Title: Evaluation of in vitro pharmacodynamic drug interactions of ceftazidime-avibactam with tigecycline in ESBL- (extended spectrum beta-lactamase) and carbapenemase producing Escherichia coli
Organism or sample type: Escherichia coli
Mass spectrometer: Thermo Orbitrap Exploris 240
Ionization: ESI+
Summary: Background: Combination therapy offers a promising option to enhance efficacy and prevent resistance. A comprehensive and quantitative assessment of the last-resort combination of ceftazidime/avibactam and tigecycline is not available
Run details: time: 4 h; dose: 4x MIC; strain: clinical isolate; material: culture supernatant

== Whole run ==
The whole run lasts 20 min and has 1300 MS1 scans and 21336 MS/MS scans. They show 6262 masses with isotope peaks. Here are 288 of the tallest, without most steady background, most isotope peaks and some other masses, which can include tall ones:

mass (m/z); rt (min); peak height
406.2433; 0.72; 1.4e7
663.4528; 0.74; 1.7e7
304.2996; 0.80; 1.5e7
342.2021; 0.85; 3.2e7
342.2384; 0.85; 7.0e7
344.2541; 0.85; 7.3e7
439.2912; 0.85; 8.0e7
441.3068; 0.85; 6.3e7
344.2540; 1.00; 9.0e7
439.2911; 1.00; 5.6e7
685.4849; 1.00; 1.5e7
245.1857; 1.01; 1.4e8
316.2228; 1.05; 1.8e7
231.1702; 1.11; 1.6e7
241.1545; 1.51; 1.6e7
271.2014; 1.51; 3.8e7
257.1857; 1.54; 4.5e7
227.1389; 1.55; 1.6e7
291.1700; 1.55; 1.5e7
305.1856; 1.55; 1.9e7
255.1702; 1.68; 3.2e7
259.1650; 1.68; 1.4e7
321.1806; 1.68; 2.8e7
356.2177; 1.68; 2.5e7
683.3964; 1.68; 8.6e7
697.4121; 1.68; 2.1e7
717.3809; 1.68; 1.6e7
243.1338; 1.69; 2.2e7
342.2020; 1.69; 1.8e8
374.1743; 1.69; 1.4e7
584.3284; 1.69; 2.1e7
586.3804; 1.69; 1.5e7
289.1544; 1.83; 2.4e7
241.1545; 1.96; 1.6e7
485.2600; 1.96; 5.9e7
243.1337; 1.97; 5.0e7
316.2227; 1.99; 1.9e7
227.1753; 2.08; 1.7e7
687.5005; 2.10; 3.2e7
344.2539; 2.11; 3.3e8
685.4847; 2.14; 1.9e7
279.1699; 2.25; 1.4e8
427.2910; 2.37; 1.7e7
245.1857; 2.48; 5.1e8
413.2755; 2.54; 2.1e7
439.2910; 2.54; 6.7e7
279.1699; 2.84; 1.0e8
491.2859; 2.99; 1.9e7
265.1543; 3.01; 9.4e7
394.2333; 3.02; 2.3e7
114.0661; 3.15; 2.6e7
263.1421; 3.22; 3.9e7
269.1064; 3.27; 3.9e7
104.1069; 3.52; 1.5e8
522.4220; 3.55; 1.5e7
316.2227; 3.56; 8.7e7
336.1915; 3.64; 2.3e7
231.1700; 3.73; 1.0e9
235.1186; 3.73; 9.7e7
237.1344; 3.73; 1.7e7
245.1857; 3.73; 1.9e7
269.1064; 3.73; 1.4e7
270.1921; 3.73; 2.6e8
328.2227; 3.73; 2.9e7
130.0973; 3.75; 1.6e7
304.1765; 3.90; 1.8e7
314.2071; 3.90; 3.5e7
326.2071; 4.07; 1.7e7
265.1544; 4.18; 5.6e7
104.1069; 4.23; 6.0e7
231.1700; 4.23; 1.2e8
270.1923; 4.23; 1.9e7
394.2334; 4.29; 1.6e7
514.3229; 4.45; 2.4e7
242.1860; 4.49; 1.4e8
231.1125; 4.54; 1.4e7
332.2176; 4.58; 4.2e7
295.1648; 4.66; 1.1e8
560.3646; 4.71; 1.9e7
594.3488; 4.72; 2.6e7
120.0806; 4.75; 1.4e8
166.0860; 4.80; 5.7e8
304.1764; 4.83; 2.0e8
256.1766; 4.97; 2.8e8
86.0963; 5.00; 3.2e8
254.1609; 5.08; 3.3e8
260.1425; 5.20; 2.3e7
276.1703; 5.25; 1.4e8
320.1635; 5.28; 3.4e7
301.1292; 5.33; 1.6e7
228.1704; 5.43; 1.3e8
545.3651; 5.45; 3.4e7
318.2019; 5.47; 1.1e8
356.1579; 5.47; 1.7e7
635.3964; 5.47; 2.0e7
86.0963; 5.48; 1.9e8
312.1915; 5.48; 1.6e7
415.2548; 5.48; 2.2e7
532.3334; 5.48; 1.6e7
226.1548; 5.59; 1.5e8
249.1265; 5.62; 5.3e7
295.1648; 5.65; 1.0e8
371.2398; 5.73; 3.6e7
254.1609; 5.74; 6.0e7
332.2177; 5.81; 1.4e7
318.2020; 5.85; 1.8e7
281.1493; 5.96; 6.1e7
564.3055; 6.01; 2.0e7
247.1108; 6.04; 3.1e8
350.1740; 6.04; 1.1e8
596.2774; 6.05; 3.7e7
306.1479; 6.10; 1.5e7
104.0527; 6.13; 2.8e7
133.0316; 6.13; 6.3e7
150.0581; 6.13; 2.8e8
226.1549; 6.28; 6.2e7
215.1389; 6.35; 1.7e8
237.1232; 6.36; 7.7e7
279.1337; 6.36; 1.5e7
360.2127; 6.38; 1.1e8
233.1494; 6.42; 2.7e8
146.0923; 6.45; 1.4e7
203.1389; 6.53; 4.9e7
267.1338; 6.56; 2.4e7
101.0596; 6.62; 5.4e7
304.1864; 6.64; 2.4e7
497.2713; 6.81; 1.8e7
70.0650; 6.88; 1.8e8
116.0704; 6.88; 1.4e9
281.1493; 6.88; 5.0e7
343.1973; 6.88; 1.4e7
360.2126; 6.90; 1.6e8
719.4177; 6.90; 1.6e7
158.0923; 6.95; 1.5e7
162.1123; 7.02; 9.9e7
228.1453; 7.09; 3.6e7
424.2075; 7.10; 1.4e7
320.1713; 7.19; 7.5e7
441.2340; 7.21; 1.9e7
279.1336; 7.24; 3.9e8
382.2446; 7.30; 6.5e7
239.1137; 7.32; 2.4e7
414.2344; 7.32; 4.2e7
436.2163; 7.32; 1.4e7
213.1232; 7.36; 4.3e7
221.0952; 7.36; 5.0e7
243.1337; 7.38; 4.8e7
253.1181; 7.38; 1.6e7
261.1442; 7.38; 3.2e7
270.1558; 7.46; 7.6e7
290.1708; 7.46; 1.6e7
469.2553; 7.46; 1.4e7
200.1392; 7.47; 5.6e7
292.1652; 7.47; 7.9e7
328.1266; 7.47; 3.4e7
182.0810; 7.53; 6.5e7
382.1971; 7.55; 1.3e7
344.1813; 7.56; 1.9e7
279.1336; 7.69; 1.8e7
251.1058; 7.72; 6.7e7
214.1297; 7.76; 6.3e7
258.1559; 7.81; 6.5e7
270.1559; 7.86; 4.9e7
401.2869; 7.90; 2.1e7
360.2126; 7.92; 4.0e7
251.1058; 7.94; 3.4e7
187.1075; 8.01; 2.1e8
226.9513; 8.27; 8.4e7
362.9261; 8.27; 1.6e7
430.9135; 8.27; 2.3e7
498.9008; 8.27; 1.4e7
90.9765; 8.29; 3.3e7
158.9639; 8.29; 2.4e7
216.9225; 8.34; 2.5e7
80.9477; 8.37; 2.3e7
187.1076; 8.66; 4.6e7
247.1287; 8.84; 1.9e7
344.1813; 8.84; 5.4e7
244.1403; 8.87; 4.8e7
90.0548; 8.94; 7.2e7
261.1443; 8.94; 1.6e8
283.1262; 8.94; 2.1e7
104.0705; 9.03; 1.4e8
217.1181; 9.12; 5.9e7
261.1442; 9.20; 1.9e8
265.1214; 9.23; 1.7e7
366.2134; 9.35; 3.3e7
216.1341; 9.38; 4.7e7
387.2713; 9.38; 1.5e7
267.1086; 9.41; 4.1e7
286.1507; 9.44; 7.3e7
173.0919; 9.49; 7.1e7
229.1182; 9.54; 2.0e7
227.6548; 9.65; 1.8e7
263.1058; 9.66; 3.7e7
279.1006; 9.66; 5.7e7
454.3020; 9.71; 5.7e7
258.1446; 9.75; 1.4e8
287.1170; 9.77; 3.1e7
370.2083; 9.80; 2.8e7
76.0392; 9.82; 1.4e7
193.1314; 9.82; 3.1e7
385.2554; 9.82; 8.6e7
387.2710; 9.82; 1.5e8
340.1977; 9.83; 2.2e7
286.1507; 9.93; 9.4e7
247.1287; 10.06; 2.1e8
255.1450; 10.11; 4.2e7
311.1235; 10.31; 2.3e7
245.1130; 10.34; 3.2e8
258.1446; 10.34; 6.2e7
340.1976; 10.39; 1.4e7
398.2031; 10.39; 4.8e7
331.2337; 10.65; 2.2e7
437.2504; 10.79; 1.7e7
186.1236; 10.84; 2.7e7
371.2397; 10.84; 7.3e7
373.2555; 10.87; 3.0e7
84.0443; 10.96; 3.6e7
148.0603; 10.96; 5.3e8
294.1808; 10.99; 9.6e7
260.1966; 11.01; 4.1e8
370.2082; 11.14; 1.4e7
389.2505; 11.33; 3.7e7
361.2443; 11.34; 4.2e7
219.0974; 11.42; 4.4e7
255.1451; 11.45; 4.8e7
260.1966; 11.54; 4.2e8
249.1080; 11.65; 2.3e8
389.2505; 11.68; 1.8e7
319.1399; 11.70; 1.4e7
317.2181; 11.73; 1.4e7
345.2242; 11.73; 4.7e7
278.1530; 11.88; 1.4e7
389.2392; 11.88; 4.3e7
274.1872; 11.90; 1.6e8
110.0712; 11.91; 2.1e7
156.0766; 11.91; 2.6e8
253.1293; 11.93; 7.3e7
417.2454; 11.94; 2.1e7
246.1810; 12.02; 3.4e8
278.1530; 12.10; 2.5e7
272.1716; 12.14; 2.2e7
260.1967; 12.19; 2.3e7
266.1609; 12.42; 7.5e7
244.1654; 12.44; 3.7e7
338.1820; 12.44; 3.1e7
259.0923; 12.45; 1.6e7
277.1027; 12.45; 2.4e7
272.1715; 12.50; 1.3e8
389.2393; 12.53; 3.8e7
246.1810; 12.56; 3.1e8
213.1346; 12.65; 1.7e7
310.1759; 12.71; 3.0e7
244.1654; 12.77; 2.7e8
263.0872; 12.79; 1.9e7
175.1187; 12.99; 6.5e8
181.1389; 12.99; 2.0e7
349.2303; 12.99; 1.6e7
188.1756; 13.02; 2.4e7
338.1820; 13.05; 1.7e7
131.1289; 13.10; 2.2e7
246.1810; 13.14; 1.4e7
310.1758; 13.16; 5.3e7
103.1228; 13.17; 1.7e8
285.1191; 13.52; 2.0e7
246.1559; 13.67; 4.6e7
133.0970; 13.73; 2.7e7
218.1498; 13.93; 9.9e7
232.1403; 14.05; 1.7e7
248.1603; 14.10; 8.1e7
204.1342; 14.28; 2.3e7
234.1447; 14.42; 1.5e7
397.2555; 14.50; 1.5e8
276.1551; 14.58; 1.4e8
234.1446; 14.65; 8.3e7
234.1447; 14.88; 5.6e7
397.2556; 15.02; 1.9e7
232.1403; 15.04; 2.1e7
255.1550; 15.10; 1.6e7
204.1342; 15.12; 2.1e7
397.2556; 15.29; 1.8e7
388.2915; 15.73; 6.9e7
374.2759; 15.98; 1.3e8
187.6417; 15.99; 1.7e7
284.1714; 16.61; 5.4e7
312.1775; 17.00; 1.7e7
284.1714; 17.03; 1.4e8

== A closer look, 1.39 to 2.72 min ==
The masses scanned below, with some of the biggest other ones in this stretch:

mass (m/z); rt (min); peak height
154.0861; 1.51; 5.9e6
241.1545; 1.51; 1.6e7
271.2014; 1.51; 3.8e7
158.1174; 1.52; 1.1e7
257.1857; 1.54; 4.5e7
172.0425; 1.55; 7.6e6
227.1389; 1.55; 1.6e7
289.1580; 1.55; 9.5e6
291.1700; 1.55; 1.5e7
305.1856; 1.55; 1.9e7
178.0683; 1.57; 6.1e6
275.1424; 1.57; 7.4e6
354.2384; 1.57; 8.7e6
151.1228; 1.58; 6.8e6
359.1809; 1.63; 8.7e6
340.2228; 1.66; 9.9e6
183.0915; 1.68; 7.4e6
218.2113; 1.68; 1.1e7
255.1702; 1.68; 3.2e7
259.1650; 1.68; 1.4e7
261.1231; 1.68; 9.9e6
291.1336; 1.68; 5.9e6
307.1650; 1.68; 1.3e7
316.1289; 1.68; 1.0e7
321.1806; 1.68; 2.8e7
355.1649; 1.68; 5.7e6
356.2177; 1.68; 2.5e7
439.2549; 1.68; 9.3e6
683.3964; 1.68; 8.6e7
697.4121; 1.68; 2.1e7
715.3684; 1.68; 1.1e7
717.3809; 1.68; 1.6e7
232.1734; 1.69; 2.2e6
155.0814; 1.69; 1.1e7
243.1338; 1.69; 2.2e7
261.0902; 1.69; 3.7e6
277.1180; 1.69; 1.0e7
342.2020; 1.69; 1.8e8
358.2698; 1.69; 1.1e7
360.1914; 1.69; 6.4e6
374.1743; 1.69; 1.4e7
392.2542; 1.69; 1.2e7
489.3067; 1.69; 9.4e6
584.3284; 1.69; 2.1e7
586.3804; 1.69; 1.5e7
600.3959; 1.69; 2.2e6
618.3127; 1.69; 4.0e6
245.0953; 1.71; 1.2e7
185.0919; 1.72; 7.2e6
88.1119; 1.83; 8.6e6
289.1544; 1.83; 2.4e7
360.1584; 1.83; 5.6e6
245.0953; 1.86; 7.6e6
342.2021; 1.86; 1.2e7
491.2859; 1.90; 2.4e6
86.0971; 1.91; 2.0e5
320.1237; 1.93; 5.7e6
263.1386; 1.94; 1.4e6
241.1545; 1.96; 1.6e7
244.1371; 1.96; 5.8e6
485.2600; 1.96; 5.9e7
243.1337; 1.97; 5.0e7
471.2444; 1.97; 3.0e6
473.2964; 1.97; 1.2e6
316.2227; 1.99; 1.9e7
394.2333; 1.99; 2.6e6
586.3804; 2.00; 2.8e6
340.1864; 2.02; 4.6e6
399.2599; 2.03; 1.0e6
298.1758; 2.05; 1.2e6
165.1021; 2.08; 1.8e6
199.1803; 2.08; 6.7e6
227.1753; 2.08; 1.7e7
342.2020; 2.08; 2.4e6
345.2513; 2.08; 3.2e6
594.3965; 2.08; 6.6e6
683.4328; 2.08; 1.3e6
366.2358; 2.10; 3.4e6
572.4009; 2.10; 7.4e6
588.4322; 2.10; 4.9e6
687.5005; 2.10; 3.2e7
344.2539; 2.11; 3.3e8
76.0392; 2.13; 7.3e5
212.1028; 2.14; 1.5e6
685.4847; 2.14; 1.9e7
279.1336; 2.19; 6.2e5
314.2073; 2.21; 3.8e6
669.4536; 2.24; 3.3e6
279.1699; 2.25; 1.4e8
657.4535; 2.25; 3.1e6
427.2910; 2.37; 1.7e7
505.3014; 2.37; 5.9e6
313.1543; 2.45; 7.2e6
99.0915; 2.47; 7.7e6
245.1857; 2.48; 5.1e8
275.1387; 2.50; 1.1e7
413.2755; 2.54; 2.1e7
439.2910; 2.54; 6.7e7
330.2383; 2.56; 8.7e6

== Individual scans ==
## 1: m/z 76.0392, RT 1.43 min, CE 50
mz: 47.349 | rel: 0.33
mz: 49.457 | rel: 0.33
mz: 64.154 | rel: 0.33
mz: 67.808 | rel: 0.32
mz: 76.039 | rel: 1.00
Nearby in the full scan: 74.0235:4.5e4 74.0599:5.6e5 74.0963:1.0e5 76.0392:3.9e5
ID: Best ion formula, uncertain: C2H6NO2+. This scan alone may not settle the call. Much of the strong signal is not assigned to this ion.

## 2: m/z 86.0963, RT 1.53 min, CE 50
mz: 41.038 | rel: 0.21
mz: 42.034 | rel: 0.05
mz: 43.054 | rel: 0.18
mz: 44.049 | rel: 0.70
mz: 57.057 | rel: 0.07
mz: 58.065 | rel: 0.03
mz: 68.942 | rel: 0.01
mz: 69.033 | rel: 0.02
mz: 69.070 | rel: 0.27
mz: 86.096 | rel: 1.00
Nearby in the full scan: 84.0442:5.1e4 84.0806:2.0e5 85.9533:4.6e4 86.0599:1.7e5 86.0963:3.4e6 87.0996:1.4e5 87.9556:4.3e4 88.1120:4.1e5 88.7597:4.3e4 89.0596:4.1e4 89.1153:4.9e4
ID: Composition C5H12N+; not identified further.
Fragment ions: m/z 41.038 C3H5+ (loss of C2H7N); m/z 42.034 C2H4N+ (loss of C3H8); m/z 43.054 C3H7+ (loss of C2H5N); m/z 44.049 C2H6N+ (loss of C3H6); m/z 58.065 C3H8N+ (loss of C2H4); m/z 69.070 C5H9+ (loss of NH3); m/z 86.096 C5H12N+ precursor

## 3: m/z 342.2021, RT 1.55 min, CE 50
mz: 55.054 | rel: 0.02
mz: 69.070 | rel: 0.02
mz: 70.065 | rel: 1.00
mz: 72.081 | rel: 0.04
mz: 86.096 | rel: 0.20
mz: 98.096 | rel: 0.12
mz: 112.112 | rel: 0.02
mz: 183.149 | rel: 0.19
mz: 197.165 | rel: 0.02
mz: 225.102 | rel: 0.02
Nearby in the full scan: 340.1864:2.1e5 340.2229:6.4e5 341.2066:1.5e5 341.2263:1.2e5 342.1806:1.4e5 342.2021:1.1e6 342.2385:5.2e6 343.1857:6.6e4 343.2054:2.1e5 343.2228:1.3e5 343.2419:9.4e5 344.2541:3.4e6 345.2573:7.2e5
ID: Ion C16H28N3O5+, likely [M+H]+ of C16H27N3O5; structure open.
Fragment ions: m/z 70.065 C4H8N+; m/z 72.081 C4H10N+; m/z 86.096 C5H12N+; m/z 98.096 C6H12N+; m/z 183.149 C10H19N2O+

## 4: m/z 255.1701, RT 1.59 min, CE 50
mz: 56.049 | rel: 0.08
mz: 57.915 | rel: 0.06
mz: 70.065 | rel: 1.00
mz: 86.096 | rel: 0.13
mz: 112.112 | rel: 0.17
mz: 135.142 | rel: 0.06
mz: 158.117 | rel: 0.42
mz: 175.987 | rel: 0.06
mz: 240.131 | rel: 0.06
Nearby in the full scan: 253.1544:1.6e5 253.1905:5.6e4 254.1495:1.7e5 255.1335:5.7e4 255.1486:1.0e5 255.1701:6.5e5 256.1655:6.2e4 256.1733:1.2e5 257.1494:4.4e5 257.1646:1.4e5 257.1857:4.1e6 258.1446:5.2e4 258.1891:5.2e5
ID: Ion C13H23N2O3+, likely [M+H]+ of C13H22N2O3; structure open. Class: Carboxylic acids and derivatives.
Fragment ions: m/z 56.049 C3H6N+; m/z 70.065 C4H8N+; m/z 86.096 C5H12N+; m/z 112.112 C7H14N+; m/z 158.117 C8H16NO2+ (loss of C5H7NO)

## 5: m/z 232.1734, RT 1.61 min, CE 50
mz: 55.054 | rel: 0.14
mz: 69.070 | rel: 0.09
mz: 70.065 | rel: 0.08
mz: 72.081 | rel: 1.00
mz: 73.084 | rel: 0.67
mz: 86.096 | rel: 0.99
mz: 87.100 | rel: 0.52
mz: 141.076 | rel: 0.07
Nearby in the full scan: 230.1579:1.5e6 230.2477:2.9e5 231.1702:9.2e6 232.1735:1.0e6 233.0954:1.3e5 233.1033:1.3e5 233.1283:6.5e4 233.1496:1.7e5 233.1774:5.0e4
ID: Tentatively ValylIsoleucine, CCC(C)C(NC(=O)C(N)C(C)C)C(=O)O or a related isomer (C11H22N2O3, [M+H]+). Class: Carboxylic acids and derivatives. What was isolated is the M+1 isotope of that ion.

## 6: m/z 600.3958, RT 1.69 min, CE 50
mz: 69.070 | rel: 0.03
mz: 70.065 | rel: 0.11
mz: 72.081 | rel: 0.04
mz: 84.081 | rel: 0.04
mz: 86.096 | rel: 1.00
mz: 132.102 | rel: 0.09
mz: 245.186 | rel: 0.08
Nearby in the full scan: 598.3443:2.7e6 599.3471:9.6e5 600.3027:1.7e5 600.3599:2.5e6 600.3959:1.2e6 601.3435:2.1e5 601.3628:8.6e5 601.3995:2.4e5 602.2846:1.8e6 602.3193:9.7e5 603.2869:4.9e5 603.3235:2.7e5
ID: Low-mass fragments fit 132.102 C6H14NO2+, 86.096 C5H12N+, 70.065 C4H8N+. Possible markers: 86.096 (leucine or isoleucine immonium). The spectrum may be mixed.

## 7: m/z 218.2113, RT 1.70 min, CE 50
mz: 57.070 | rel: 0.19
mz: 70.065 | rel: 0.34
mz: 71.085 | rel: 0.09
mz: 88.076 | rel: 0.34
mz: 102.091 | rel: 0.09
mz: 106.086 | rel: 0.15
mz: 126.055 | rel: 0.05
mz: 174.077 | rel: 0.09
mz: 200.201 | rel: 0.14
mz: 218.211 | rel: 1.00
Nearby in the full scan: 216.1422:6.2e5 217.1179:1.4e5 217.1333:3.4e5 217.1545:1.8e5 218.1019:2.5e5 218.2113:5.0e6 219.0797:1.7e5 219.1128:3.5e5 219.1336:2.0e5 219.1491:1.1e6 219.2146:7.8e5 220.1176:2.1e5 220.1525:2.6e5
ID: Composition C12H28NO2+; not identified further. Class: Organonitrogen compounds.
Fragment ions: m/z 57.070 C4H9+; m/z 70.065 C4H8N+; m/z 71.085 C5H11+; m/z 88.076 C4H10NO+; m/z 102.091 C5H12NO+; m/z 106.086 C4H12NO2+; m/z 200.201 C12H26NO+ (loss of H2O); m/z 218.211 C12H28NO2+ precursor

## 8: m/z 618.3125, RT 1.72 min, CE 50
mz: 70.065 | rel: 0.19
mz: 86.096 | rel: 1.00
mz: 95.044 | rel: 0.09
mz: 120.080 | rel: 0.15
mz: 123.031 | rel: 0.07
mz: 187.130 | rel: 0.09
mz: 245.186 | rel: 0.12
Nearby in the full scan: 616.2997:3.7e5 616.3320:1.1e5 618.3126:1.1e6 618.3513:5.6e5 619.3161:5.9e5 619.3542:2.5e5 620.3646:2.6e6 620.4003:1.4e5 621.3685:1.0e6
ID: Low-mass fragments fit 120.080 C8H10N+, 86.096 C5H12N+, 70.065 C4H8N+. Possible markers: 120.080 (phenylalanine immonium), 86.096 (leucine or isoleucine immonium), 70.065 (proline immonium).

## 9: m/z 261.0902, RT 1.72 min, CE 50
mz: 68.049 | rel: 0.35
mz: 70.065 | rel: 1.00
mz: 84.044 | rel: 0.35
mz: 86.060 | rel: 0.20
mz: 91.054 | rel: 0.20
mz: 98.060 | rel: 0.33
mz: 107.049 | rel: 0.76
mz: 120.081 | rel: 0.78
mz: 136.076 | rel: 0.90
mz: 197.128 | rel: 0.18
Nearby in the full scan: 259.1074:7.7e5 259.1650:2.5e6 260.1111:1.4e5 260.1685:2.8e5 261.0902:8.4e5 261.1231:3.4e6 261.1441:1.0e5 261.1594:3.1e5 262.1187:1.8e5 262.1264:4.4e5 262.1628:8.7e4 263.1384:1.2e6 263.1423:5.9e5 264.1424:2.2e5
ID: Tentatively PyroGlu-Met, CSCCC(NC(=O)C1CCC(=O)N1)C(=O)O or a related isomer (C10H16N2O4S, [M+H]+). The spectrum may be mixed.
Fragment ions: m/z 68.049 C4H6N+; m/z 70.065 C4H8N+; m/z 84.044 C4H6NO+; m/z 86.060 C4H8NO+; m/z 91.054 C7H7+; m/z 98.060 C5H8NO+; m/z 107.049 C7H7O+; m/z 120.081 C8H10N+; m/z 136.076 C8H10NO+; m/z 197.128 C10H17N2O2+ (loss of O2S)

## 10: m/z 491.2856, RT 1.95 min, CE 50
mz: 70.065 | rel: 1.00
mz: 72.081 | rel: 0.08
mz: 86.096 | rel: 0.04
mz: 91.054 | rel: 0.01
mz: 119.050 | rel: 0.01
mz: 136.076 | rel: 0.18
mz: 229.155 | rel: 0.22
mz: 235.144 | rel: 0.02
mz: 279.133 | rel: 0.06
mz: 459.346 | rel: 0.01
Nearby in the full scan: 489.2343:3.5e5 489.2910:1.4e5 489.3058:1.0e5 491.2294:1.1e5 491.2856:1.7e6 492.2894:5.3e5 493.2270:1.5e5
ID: Ion C25H39N4O6+, likely [M+H]+ of C25H38N4O6; structure open. Class: Polypeptides.
Fragment ions: m/z 70.065 C4H8N+; m/z 72.081 C4H10N+; m/z 136.076 C8H10NO+; m/z 229.155 C11H21N2O3+; m/z 279.133 C14H19N2O4+
Possible structures for C25H38N4O6 [M+H]+ (probability): CC(C)CC(NC(=O)C(N)C(C)C)C(=O)N1CCCC1C(=O)NC(Cc1ccc(O)cc1)C(=O)O (in silico) (0.07); CCC(C)C(NC(=O)C(N)C(C)C)C(=O)N1CCCC1C(=O)NC(Cc1ccc(O)cc1)C(=O)O (in silico) (0.05); none of these (0.88)

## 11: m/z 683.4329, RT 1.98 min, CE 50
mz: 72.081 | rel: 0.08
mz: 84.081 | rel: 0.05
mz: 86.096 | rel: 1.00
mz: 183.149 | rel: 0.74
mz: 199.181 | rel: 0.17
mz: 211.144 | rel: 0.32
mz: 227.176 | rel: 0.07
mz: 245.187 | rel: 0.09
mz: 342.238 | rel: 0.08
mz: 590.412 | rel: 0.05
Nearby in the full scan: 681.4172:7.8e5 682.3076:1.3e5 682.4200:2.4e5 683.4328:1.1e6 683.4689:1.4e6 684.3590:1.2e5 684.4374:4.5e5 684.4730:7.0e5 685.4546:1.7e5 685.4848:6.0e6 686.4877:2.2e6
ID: Ion C33H59N6O9+, likely [M+H]+ of C33H58N6O9; structure open.
Fragment ions: m/z 72.081 C4H10N+; m/z 84.081 C5H10N+; m/z 86.096 C5H12N+; m/z 183.149 C10H19N2O+; m/z 199.181 C11H23N2O+; m/z 211.144 C11H19N2O2+; m/z 227.176 C12H23N2O2+; m/z 342.238 C17H32N3O4+; m/z 590.412 C28H56N5O8+ (loss of C5H3NO)

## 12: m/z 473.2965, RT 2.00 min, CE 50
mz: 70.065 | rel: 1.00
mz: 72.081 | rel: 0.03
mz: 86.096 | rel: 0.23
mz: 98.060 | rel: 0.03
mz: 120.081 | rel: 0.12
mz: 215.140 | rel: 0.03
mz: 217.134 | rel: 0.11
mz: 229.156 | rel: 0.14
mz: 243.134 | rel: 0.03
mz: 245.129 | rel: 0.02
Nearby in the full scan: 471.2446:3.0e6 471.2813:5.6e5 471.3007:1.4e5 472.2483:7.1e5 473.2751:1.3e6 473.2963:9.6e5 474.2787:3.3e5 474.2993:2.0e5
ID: Composition C22H41N4O7+; not identified further.
Fragment ions: m/z 70.065 C4H8N+; m/z 86.096 C5H12N+; m/z 120.081 C8H10N+; m/z 217.134 C13H17N2O+

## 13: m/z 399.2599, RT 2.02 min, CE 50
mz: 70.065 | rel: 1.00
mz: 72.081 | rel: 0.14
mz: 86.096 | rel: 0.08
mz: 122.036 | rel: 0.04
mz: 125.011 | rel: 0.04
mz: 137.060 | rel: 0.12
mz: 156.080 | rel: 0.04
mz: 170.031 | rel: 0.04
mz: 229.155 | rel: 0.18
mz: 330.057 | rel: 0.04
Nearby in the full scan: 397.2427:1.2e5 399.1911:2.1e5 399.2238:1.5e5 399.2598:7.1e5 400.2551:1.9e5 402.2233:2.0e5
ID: Ion C19H35N4O5+, likely [M+H]+ of C19H34N4O5; structure open.
Fragment ions: m/z 70.065 C4H8N+; m/z 72.081 C4H10N+; m/z 86.096 C5H12N+; m/z 137.060 C8H9O2+; m/z 229.155 C11H21N2O3+
Possible structures for C19H34N4O5 [M+H]+ (probability): CCC(C)C(NC(=O)C1CCCN1C(=O)C(NC(=O)C(C)N)C(C)C)C(=O)O (0.18); CC(C)CC(NC(=O)C1CCCN1C(=O)C(NC(=O)C(C)N)C(C)C)C(=O)O (in silico) (0.04); none of these (0.78)

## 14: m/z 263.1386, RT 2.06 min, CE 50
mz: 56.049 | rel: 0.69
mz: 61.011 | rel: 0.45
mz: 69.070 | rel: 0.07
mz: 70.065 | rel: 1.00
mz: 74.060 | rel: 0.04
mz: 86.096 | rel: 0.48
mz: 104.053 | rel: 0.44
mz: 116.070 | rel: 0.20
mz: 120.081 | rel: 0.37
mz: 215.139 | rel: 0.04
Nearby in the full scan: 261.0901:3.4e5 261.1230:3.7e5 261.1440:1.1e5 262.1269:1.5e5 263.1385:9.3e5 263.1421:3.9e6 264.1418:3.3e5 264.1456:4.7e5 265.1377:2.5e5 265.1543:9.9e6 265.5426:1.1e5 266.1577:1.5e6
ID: Best ion formula, uncertain: C14H19N2O3+. Possibly formed in the source. The spectrum may be mixed.
Fragment ions: m/z 56.049 C3H6N+; m/z 69.070 C5H9+; m/z 70.065 C4H8N+; m/z 86.096 C5H12N+; m/z 116.070 C5H10NO2+; m/z 120.081 C8H10N+

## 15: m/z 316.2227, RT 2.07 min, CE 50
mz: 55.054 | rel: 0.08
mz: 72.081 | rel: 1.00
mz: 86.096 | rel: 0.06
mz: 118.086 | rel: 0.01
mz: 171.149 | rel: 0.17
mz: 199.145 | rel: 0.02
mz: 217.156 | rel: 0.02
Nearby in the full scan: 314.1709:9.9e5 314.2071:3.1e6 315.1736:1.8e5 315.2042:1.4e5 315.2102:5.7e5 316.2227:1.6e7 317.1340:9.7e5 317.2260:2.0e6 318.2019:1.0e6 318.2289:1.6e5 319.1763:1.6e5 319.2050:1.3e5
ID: [M+H]+ of C15H29N3O4; probably CC(C)C(N)C(=O)NC(C(=O)NC(C(=O)O)C(C)C)C(C)C or a near isomer. Class: Polypeptides.
Fragment ions: m/z 55.054 C4H7+; m/z 72.081 C4H10N+; m/z 86.096 C5H12N+; m/z 171.149 C9H19N2O+

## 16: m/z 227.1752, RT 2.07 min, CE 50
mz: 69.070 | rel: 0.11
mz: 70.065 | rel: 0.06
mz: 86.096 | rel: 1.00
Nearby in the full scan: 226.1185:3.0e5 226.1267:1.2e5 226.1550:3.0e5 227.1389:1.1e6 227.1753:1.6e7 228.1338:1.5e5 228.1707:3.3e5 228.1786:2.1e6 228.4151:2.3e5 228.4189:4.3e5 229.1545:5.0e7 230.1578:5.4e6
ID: Composition C12H23N2O2+; not identified further. Class: Carboxylic acids and derivatives.
Fragment ions: m/z 69.070 C5H9+; m/z 70.065 C4H8N+; m/z 86.096 C5H12N+

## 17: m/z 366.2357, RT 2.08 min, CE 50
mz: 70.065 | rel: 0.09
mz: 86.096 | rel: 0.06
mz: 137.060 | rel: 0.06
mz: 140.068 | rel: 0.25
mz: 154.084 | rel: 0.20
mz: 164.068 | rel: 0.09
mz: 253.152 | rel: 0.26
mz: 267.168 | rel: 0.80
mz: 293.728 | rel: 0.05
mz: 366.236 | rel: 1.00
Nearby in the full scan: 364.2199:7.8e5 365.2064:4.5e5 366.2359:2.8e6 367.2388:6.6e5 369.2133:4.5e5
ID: Ion C17H33N3NaO4+, likely [M+Na]+ of C17H33N3O4; structure open.
Fragment ions: m/z 70.065 C4H8N+; m/z 86.096 C5H12N+; m/z 137.060 C8H9O2+; m/z 140.068 C5H11NNaO2+; m/z 154.084 C6H13NNaO2+; m/z 164.068 C7H11NNaO2+; m/z 253.152 C11H22N2NaO3+; m/z 267.168 C12H24N2NaO3+ (loss of C5H9NO); m/z 366.236 C17H33N3NaO4+ precursor

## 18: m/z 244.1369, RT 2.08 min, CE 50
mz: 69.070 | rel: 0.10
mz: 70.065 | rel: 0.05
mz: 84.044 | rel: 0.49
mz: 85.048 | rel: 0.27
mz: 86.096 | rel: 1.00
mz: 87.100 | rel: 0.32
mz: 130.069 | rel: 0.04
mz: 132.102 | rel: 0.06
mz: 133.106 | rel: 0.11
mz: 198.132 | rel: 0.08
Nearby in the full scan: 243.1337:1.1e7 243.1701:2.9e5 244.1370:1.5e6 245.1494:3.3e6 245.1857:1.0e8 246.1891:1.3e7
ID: Best ion formula, uncertain: C11H19N2O4+. What was isolated is the M+1 isotope of that ion.

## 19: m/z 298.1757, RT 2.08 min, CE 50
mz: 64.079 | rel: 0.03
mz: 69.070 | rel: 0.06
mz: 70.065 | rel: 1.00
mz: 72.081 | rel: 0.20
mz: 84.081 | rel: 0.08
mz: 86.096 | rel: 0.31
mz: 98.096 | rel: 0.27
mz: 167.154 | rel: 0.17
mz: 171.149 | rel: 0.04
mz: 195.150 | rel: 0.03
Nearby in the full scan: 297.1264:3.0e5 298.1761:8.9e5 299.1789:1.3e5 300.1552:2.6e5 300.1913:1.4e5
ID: Best ion formula, uncertain: C14H24N3O4+.
Fragment ions: m/z 69.070 C5H9+; m/z 70.065 C4H8N+; m/z 72.081 C4H10N+; m/z 84.081 C5H10N+; m/z 86.096 C5H12N+; m/z 98.096 C6H12N+; m/z 167.154 C10H19N2+

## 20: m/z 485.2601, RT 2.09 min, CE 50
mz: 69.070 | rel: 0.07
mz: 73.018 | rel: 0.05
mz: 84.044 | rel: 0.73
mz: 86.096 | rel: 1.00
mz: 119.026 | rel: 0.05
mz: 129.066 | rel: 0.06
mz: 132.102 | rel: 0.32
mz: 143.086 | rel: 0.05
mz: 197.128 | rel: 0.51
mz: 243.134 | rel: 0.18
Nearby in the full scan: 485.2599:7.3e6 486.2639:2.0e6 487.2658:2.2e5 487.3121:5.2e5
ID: Best ion formula, uncertain: C22H37N4O8+.
Fragment ions: m/z 69.070 C5H9+; m/z 84.044 C4H6NO+; m/z 86.096 C5H12N+; m/z 129.066 C5H9N2O2+; m/z 132.102 C6H14NO2+; m/z 143.086 C11H11+; m/z 197.128 C10H17N2O2+; m/z 243.134 C11H19N2O4+

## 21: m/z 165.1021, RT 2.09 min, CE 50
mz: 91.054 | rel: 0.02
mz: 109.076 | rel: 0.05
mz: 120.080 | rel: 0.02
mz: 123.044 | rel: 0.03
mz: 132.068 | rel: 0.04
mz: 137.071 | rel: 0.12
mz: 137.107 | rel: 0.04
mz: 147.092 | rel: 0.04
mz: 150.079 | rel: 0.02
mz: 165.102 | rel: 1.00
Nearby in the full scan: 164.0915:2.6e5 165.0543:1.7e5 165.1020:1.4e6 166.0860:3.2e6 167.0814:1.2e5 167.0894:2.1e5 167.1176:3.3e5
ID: Ion C9H13N2O+, likely [M+H]+ of C9H12N2O; structure open.
Fragment ions: m/z 91.054 C7H7+ (loss of C2H6N2O); m/z 109.076 C6H9N2+ (loss of C3H4O); m/z 120.080 C8H10N+ (loss of CH3NO); m/z 132.068 C8H8N2+•; m/z 137.071 C7H9N2O+ (loss of C2H4); m/z 137.107 C8H13N2+ (loss of CO); m/z 147.092 C9H11N2+ (loss of H2O); m/z 150.079 C8H10N2O+•; m/z 165.102 C9H13N2O+ precursor

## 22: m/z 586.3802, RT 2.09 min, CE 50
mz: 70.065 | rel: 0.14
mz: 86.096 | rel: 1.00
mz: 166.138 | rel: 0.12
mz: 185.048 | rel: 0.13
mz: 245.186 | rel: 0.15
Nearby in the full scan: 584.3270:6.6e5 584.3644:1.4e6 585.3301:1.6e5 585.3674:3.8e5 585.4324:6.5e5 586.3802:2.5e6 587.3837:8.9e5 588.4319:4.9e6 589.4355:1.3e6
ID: Best ion formula, uncertain: C28H52N5O8+. This spectrum alone may not be enough to confirm it.
Fragment ions: m/z 70.065 C4H8N+; m/z 86.096 C5H12N+; m/z 185.048 C11H7NO2+•; m/z 245.186 C12H25N2O3+

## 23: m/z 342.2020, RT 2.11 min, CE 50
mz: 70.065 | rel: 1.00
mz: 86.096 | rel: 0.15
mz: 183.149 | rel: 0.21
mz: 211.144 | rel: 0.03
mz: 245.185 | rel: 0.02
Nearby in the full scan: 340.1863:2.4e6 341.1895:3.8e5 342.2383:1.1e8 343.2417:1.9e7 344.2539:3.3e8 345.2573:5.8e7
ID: Ion C16H28N3O5+, likely [M+H]+ of C16H27N3O5; structure open. Class: Carboxylic acids and derivatives.
Fragment ions: m/z 70.065 C4H8N+; m/z 86.096 C5H12N+; m/z 183.149 C10H19N2O+
Possible structures for C16H27N3O5 [M+H]+ (probability): CCC(C)C(NC(=O)C1CCCN1)C(=O)N1CC(O)CC1C(=O)O (in silico) (0.10); none of these (0.90)

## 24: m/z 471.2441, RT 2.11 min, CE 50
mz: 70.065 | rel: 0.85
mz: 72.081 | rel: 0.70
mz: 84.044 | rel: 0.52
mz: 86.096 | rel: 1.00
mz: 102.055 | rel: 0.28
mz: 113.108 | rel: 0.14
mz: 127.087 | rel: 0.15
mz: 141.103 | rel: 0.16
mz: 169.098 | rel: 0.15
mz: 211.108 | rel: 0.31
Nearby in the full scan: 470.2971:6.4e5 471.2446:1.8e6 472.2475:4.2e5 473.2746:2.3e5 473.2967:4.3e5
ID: Ion C21H35N4O8+, likely [M+H]+ of C21H34N4O8; structure open.
Fragment ions: m/z 70.065 C4H8N+; m/z 72.081 C4H10N+; m/z 84.044 C4H6NO+; m/z 86.096 C5H12N+; m/z 102.055 C4H8NO2+; m/z 113.108 C6H13N2+; m/z 127.087 C6H11N2O+; m/z 141.103 C7H13N2O+; m/z 169.098 C8H13N2O2+; m/z 211.108 C10H15N2O3+
Possible structures for C21H34N4O8 [M+H]+ (probability): CCC(C)C(NC(=O)C1CCC(=O)N1)C(=O)NC(C(=O)NC(CCC(=O)O)C(=O)O)C(C)C (in silico) (0.15); CC(C)CC(NC(=O)C1CCC(=O)N1)C(=O)NC(C(=O)NC(CCC(=O)O)C(=O)O)C(C)C (in silico) (0.03); none of these (0.82)

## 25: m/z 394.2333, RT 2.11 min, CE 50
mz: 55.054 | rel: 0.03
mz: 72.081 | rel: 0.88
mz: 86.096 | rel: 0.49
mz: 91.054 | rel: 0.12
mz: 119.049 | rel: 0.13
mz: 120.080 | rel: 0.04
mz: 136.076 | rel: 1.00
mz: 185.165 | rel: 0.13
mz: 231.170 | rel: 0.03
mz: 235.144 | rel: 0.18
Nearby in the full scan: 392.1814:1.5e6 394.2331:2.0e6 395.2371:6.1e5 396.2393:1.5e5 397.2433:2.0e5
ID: Tentatively Tyr-Val-Leu, CC(C)CC(NC(=O)C(NC(=O)C(N)Cc1ccc(O)cc1)C(C)C)C(=O)O or a related isomer (C20H31N3O5, [M+H]+).
Fragment ions: m/z 72.081 C4H10N+; m/z 86.096 C5H12N+; m/z 91.054 C7H7+; m/z 119.049 C8H7O+; m/z 120.080 C8H10N+; m/z 136.076 C8H10NO+; m/z 185.165 C10H21N2O+; m/z 235.144 C13H19N2O2+
Possible structures for C20H31N3O5 [M+H]+ (probability): Tyr-Val-Leu, CC(C)CC(NC(=O)C(NC(=O)C(N)Cc1ccc(O)cc1)C(C)C)C(=O)O (0.25); Tyr-Val-Ile, CCC(C)C(NC(=O)C(NC(=O)C(N)Cc1ccc(O)cc1)C(C)C)C(=O)O (0.07); none of these (0.68)

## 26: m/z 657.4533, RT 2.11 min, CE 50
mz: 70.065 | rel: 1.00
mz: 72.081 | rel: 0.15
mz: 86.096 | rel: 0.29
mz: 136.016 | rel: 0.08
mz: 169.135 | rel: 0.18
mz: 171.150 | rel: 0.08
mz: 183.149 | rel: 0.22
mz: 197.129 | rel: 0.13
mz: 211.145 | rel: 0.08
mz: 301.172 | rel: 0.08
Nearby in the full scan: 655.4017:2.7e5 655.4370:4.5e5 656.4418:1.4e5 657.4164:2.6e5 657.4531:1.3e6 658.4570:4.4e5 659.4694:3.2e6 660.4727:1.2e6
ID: Low-mass fragments fit 86.096 C5H12N+, 72.081 C4H10N+, 70.065 C4H8N+. Possible markers: 86.096 (leucine or isoleucine immonium), 70.065 (proline immonium).

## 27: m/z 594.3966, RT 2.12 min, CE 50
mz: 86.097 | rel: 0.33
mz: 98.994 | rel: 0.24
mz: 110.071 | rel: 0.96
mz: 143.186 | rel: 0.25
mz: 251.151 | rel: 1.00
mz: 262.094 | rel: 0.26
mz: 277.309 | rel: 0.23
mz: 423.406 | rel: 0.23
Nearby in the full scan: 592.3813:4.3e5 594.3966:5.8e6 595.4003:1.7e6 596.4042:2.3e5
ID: Best ion formula, uncertain: C29H52N7O6+.
Fragment ions: m/z 86.097 C5H12N+; m/z 98.994 C3HNO3+•; m/z 110.071 C5H8N3+; m/z 251.151 C12H19N4O2+; m/z 262.094 C11H12N5O3+

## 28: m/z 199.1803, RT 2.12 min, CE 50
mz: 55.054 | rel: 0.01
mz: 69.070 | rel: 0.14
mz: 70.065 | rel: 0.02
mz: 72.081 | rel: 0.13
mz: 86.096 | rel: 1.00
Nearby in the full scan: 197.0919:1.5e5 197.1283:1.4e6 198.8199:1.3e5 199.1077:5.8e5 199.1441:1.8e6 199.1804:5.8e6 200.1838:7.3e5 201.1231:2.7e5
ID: Composition C11H23N2O+; not identified further. Class: Carboxylic acids and derivatives.
Fragment ions: m/z 69.070 C5H9+; m/z 72.081 C4H10N+; m/z 86.096 C5H12N+

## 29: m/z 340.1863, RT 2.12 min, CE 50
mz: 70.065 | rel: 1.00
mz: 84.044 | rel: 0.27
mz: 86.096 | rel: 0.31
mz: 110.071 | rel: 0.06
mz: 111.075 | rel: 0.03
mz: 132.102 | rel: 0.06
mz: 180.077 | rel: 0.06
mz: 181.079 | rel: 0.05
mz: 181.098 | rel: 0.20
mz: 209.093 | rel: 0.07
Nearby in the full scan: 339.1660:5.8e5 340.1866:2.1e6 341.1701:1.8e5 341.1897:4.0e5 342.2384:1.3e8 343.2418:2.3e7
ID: Tentatively CCC(C)C(NC(=O)C1CCC(=O)N1)C(=O)N1CCCC1C(=O)O or a related isomer (C16H25N3O5, [M+H]+).
Fragment ions: m/z 70.065 C4H8N+; m/z 84.044 C4H6NO+; m/z 86.096 C5H12N+; m/z 110.071 C5H8N3+; m/z 132.102 C6H14NO2+; m/z 180.077 C8H10N3O2+; m/z 181.098 C9H13N2O2+
Possible structures for C16H25N3O5 [M+H]+ (probability): CCC(C)C(NC(=O)C1CCC(=O)N1)C(=O)N1CCCC1C(=O)O (0.06); CC(C)CC(NC(=O)C1CCCN1C(=O)C1CCC(=O)N1)C(=O)O (in silico) (0.03); CCC(C)C(NC(=O)C1CCCN1C(=O)C1CCC(=O)N1)C(=O)O (in silico) (0.03); none of these (0.88)

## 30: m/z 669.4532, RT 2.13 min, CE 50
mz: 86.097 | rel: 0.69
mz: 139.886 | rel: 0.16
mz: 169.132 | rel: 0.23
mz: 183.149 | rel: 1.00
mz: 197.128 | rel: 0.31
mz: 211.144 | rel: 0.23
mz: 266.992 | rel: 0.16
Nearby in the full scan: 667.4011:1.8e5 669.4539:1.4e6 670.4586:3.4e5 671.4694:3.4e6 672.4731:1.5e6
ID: Best ion formula, uncertain: C33H61N6O8+.
Fragment ions: m/z 86.097 C5H12N+; m/z 183.149 C10H19N2O+; m/z 197.128 C10H17N2O2+; m/z 211.144 C11H19N2O2+

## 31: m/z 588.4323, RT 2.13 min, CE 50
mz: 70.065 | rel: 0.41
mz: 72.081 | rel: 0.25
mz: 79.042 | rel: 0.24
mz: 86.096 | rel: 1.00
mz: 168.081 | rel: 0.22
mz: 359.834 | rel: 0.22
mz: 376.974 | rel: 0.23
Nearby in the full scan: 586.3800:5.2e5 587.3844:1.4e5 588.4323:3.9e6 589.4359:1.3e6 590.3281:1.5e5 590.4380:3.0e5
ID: Low-mass fragments fit 86.096 C5H12N+, 72.081 C4H10N+, 70.065 C4H8N+. Possible markers: 86.096 (leucine or isoleucine immonium), 70.065 (proline immonium).

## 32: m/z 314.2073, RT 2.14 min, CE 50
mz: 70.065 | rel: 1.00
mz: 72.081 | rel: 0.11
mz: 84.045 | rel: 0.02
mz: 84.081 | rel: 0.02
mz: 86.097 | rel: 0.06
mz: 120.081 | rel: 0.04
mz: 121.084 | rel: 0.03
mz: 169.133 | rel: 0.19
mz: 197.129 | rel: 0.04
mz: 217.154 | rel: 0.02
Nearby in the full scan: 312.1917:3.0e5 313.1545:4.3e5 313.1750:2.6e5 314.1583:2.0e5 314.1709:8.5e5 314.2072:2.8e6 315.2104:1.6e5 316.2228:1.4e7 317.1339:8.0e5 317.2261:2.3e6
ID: Tentatively Pro-Val-Val, CC(C)C(NC(=O)C(NC(=O)C1CCCN1)C(C)C)C(=O)O or a related isomer (C15H27N3O4, [M+H]+).
Fragment ions: m/z 70.065 C4H8N+; m/z 72.081 C4H10N+; m/z 86.097 C5H12N+; m/z 169.133 C9H17N2O+

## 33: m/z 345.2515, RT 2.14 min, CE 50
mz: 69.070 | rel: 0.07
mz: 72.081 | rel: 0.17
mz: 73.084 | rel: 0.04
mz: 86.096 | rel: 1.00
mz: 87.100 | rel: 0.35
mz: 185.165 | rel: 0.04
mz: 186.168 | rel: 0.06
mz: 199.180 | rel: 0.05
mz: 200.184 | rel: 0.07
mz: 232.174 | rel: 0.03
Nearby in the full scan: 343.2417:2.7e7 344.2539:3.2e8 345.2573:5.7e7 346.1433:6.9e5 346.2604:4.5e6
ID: Low-mass fragments fit 86.096 C5H12N+, 72.081 C4H10N+, 69.070 C5H9+. Possible markers: 86.096 (leucine or isoleucine immonium). The spectrum may be mixed.

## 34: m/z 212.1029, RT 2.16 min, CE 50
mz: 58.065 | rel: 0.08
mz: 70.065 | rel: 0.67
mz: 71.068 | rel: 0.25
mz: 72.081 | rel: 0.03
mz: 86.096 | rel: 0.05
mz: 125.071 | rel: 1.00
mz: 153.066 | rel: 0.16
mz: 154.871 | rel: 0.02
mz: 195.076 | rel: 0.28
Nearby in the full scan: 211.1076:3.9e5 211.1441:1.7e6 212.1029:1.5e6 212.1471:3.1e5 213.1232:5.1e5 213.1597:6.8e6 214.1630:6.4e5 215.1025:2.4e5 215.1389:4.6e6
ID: Composition C9H14N3O3+; not identified further. Class: Carboxylic acids and derivatives.
Fragment ions: m/z 58.065 C3H8N+; m/z 70.065 C4H8N+; m/z 86.096 C5H12N+; m/z 125.071 C6H9N2O+ (loss of C3H5NO2); m/z 153.066 C7H9N2O2+ (loss of C2H5NO); m/z 195.076 C9H11N2O3+ (loss of NH3)
Possible structures for C9H13N3O3 [M+H]+ (probability): NC(=O)CC1NC(=O)C2CCCN2C1=O (in silico) (0.13); none of these (0.87)

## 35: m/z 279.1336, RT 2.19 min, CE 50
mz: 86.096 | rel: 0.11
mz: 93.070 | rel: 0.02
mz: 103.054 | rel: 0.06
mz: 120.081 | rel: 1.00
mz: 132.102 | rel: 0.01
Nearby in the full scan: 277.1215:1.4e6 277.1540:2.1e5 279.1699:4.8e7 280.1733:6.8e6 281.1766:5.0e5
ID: Ion C14H19N2O4+, likely [M+H]+ of C14H18N2O4; structure open. Class: Carboxylic acids and derivatives.
Fragment ions: m/z 86.096 C5H12N+; m/z 103.054 C8H7+; m/z 120.081 C8H10N+
Possible structures for C14H18N2O4 [M+H]+ (probability): 2-(2-acetamidopropanoylamino)-3-phenylpropanoic acid, CC(=O)NC(C)C(=O)NC(Cc1ccccc1)C(=O)O (0.08); NC(Cc1ccccc1)C(=O)N1CC(O)CC1C(=O)O (0.05); 2-[[(2S)-2-acetamido-3-phenylpropanoyl]amino]propanoic acid, CC(=O)NC(Cc1ccccc1)C(=O)NC(C)C(=O)O (0.03); none of these (0.84)

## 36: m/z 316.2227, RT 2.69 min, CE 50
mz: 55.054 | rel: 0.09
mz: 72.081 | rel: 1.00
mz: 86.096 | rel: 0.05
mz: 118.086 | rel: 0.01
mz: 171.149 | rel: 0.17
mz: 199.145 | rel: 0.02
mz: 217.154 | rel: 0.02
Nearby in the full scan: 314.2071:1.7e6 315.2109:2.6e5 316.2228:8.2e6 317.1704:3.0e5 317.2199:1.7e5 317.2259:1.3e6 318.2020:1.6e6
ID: [M+H]+ of C15H29N3O4; probably CC(C)C(N)C(=O)NC(C(=O)NC(C(=O)O)C(C)C)C(C)C or a near isomer. Class: Polypeptides.
Fragment ions: m/z 55.054 C4H7+; m/z 72.081 C4H10N+; m/z 86.096 C5H12N+; m/z 171.149 C9H19N2O+

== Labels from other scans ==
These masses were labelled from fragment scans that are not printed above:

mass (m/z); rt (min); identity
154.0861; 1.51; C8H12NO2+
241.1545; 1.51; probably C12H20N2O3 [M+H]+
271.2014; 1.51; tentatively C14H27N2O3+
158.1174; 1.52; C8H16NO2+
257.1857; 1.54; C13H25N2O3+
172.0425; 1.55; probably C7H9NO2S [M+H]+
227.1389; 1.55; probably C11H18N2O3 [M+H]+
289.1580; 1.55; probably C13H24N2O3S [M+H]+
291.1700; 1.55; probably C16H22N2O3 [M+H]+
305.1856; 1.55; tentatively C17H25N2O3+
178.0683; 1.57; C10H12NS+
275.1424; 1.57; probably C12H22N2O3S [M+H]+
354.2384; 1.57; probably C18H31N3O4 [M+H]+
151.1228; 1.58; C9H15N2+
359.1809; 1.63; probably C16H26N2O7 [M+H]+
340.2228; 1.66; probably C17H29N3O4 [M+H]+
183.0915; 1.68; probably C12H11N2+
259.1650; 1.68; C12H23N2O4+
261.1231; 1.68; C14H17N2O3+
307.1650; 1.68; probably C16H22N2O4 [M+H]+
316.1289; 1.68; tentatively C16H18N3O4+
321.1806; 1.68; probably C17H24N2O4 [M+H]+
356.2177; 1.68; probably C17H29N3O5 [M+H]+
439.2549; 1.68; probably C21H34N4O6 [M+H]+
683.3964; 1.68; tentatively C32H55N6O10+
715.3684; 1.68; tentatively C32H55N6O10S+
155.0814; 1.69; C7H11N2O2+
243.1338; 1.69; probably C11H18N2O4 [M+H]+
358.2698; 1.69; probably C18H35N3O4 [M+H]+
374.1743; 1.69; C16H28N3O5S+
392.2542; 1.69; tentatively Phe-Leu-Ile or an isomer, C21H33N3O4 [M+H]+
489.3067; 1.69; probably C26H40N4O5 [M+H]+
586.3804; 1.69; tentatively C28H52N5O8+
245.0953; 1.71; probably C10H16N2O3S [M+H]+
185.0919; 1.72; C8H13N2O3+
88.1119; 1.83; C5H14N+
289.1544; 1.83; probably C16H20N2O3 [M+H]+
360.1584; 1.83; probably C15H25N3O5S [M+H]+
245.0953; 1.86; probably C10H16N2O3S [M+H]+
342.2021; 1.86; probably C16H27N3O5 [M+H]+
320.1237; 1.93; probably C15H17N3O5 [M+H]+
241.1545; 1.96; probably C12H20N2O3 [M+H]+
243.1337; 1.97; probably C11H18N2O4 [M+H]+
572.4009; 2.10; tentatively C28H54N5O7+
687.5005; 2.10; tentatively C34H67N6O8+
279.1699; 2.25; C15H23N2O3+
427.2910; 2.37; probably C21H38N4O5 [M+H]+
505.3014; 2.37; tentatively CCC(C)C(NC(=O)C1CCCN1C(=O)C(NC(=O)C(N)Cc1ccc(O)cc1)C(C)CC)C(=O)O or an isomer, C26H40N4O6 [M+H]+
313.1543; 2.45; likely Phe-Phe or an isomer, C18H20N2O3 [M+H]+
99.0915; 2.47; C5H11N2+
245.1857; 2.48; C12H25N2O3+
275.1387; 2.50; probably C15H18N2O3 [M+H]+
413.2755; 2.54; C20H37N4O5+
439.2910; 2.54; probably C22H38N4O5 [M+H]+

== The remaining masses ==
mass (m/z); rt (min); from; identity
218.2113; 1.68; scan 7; C12H28NO2+
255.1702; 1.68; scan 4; probably C13H22N2O3 [M+H]+
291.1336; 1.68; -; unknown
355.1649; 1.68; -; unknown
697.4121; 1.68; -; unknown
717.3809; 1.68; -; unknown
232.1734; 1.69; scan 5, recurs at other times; perhaps an isotope peak of C11H23N2O3+ (perhaps background, or a peak's tail)
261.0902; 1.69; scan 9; tentatively PyroGlu-Met or an isomer, C10H16N2O4S [M+H]+ (the spectrum may be mixed)
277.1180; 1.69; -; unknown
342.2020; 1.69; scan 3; probably C16H27N3O5 [M+H]+
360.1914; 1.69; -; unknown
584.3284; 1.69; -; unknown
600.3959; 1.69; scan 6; unknown
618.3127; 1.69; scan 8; unknown
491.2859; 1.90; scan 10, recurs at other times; probably C25H38N4O6 [M+H]+ (perhaps background, or a peak's tail)
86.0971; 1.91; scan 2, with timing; C5H12N+, probably an in-source fragment of the molecule that gives 471.2444 (C21H34N4O8)
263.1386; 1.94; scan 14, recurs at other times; tentatively C14H19N2O3+ (the spectrum may be mixed) (perhaps background, or a peak's tail)
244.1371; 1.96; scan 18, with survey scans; probably an isotope peak of 243.1337
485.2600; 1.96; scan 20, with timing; probably [2M+H]+ of the molecule that gives 243.1337 (C11H18N2O4)
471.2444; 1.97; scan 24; probably C21H34N4O8 [M+H]+
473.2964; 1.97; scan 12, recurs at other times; C22H41N4O7+ (perhaps background, or a peak's tail)
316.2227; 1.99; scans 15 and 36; likely CC(C)C(N)C(=O)NC(C(=O)NC(C(=O)O)C(C)C)C(C)C or an isomer, C15H29N3O4 [M+H]+
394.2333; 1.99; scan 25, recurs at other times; tentatively Tyr-Val-Leu or an isomer, C20H31N3O5 [M+H]+ (perhaps background, or a peak's tail)
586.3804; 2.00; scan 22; tentatively C28H52N5O8+
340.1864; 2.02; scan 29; tentatively CCC(C)C(NC(=O)C1CCC(=O)N1)C(=O)N1CCCC1C(=O)O or an isomer, C16H25N3O5 [M+H]+
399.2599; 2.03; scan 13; probably C19H34N4O5 [M+H]+
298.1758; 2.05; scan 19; tentatively C14H24N3O4+
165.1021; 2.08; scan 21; probably C9H12N2O [M+H]+
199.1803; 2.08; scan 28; C11H23N2O+
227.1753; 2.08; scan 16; C12H23N2O2+
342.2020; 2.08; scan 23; probably C16H27N3O5 [M+H]+
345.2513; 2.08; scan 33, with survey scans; probably an isotope peak of 344.2539
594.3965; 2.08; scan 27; tentatively C29H52N7O6+
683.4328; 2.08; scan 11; probably C33H58N6O9 [M+H]+
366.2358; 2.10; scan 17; probably C17H33N3O4 [M+Na]+
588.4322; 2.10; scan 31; unknown
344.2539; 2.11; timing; probably [M+H]+ of the molecule that gives 366.2358 (C17H33N3O4)
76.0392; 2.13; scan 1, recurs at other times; tentatively C2H6NO2+ (the spectrum may be mixed) (perhaps background, or a peak's tail)
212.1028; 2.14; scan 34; C9H14N3O3+
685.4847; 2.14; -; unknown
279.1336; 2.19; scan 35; probably C14H18N2O4 [M+H]+
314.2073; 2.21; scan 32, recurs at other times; tentatively Pro-Val-Val or an isomer, C15H27N3O4 [M+H]+ (perhaps background, or a peak's tail)
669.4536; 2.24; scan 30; tentatively C33H61N6O8+
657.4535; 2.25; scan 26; unknown
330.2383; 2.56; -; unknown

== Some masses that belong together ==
- At 1.97 min, 2 masses probably come from one molecule, C21H34N4O8: 471.2444 [M+H]+ and 86.0971 fragment.
- At 1.97 min, 2 masses probably come from one molecule, C11H18N2O4: 243.1337 [M+H]+ and 485.2600 [2M+H]+.
- At 2.10 min, 2 masses probably come from one molecule, C17H33N3O4: 366.2358 [M+Na]+ and 344.2539 [M+H]+.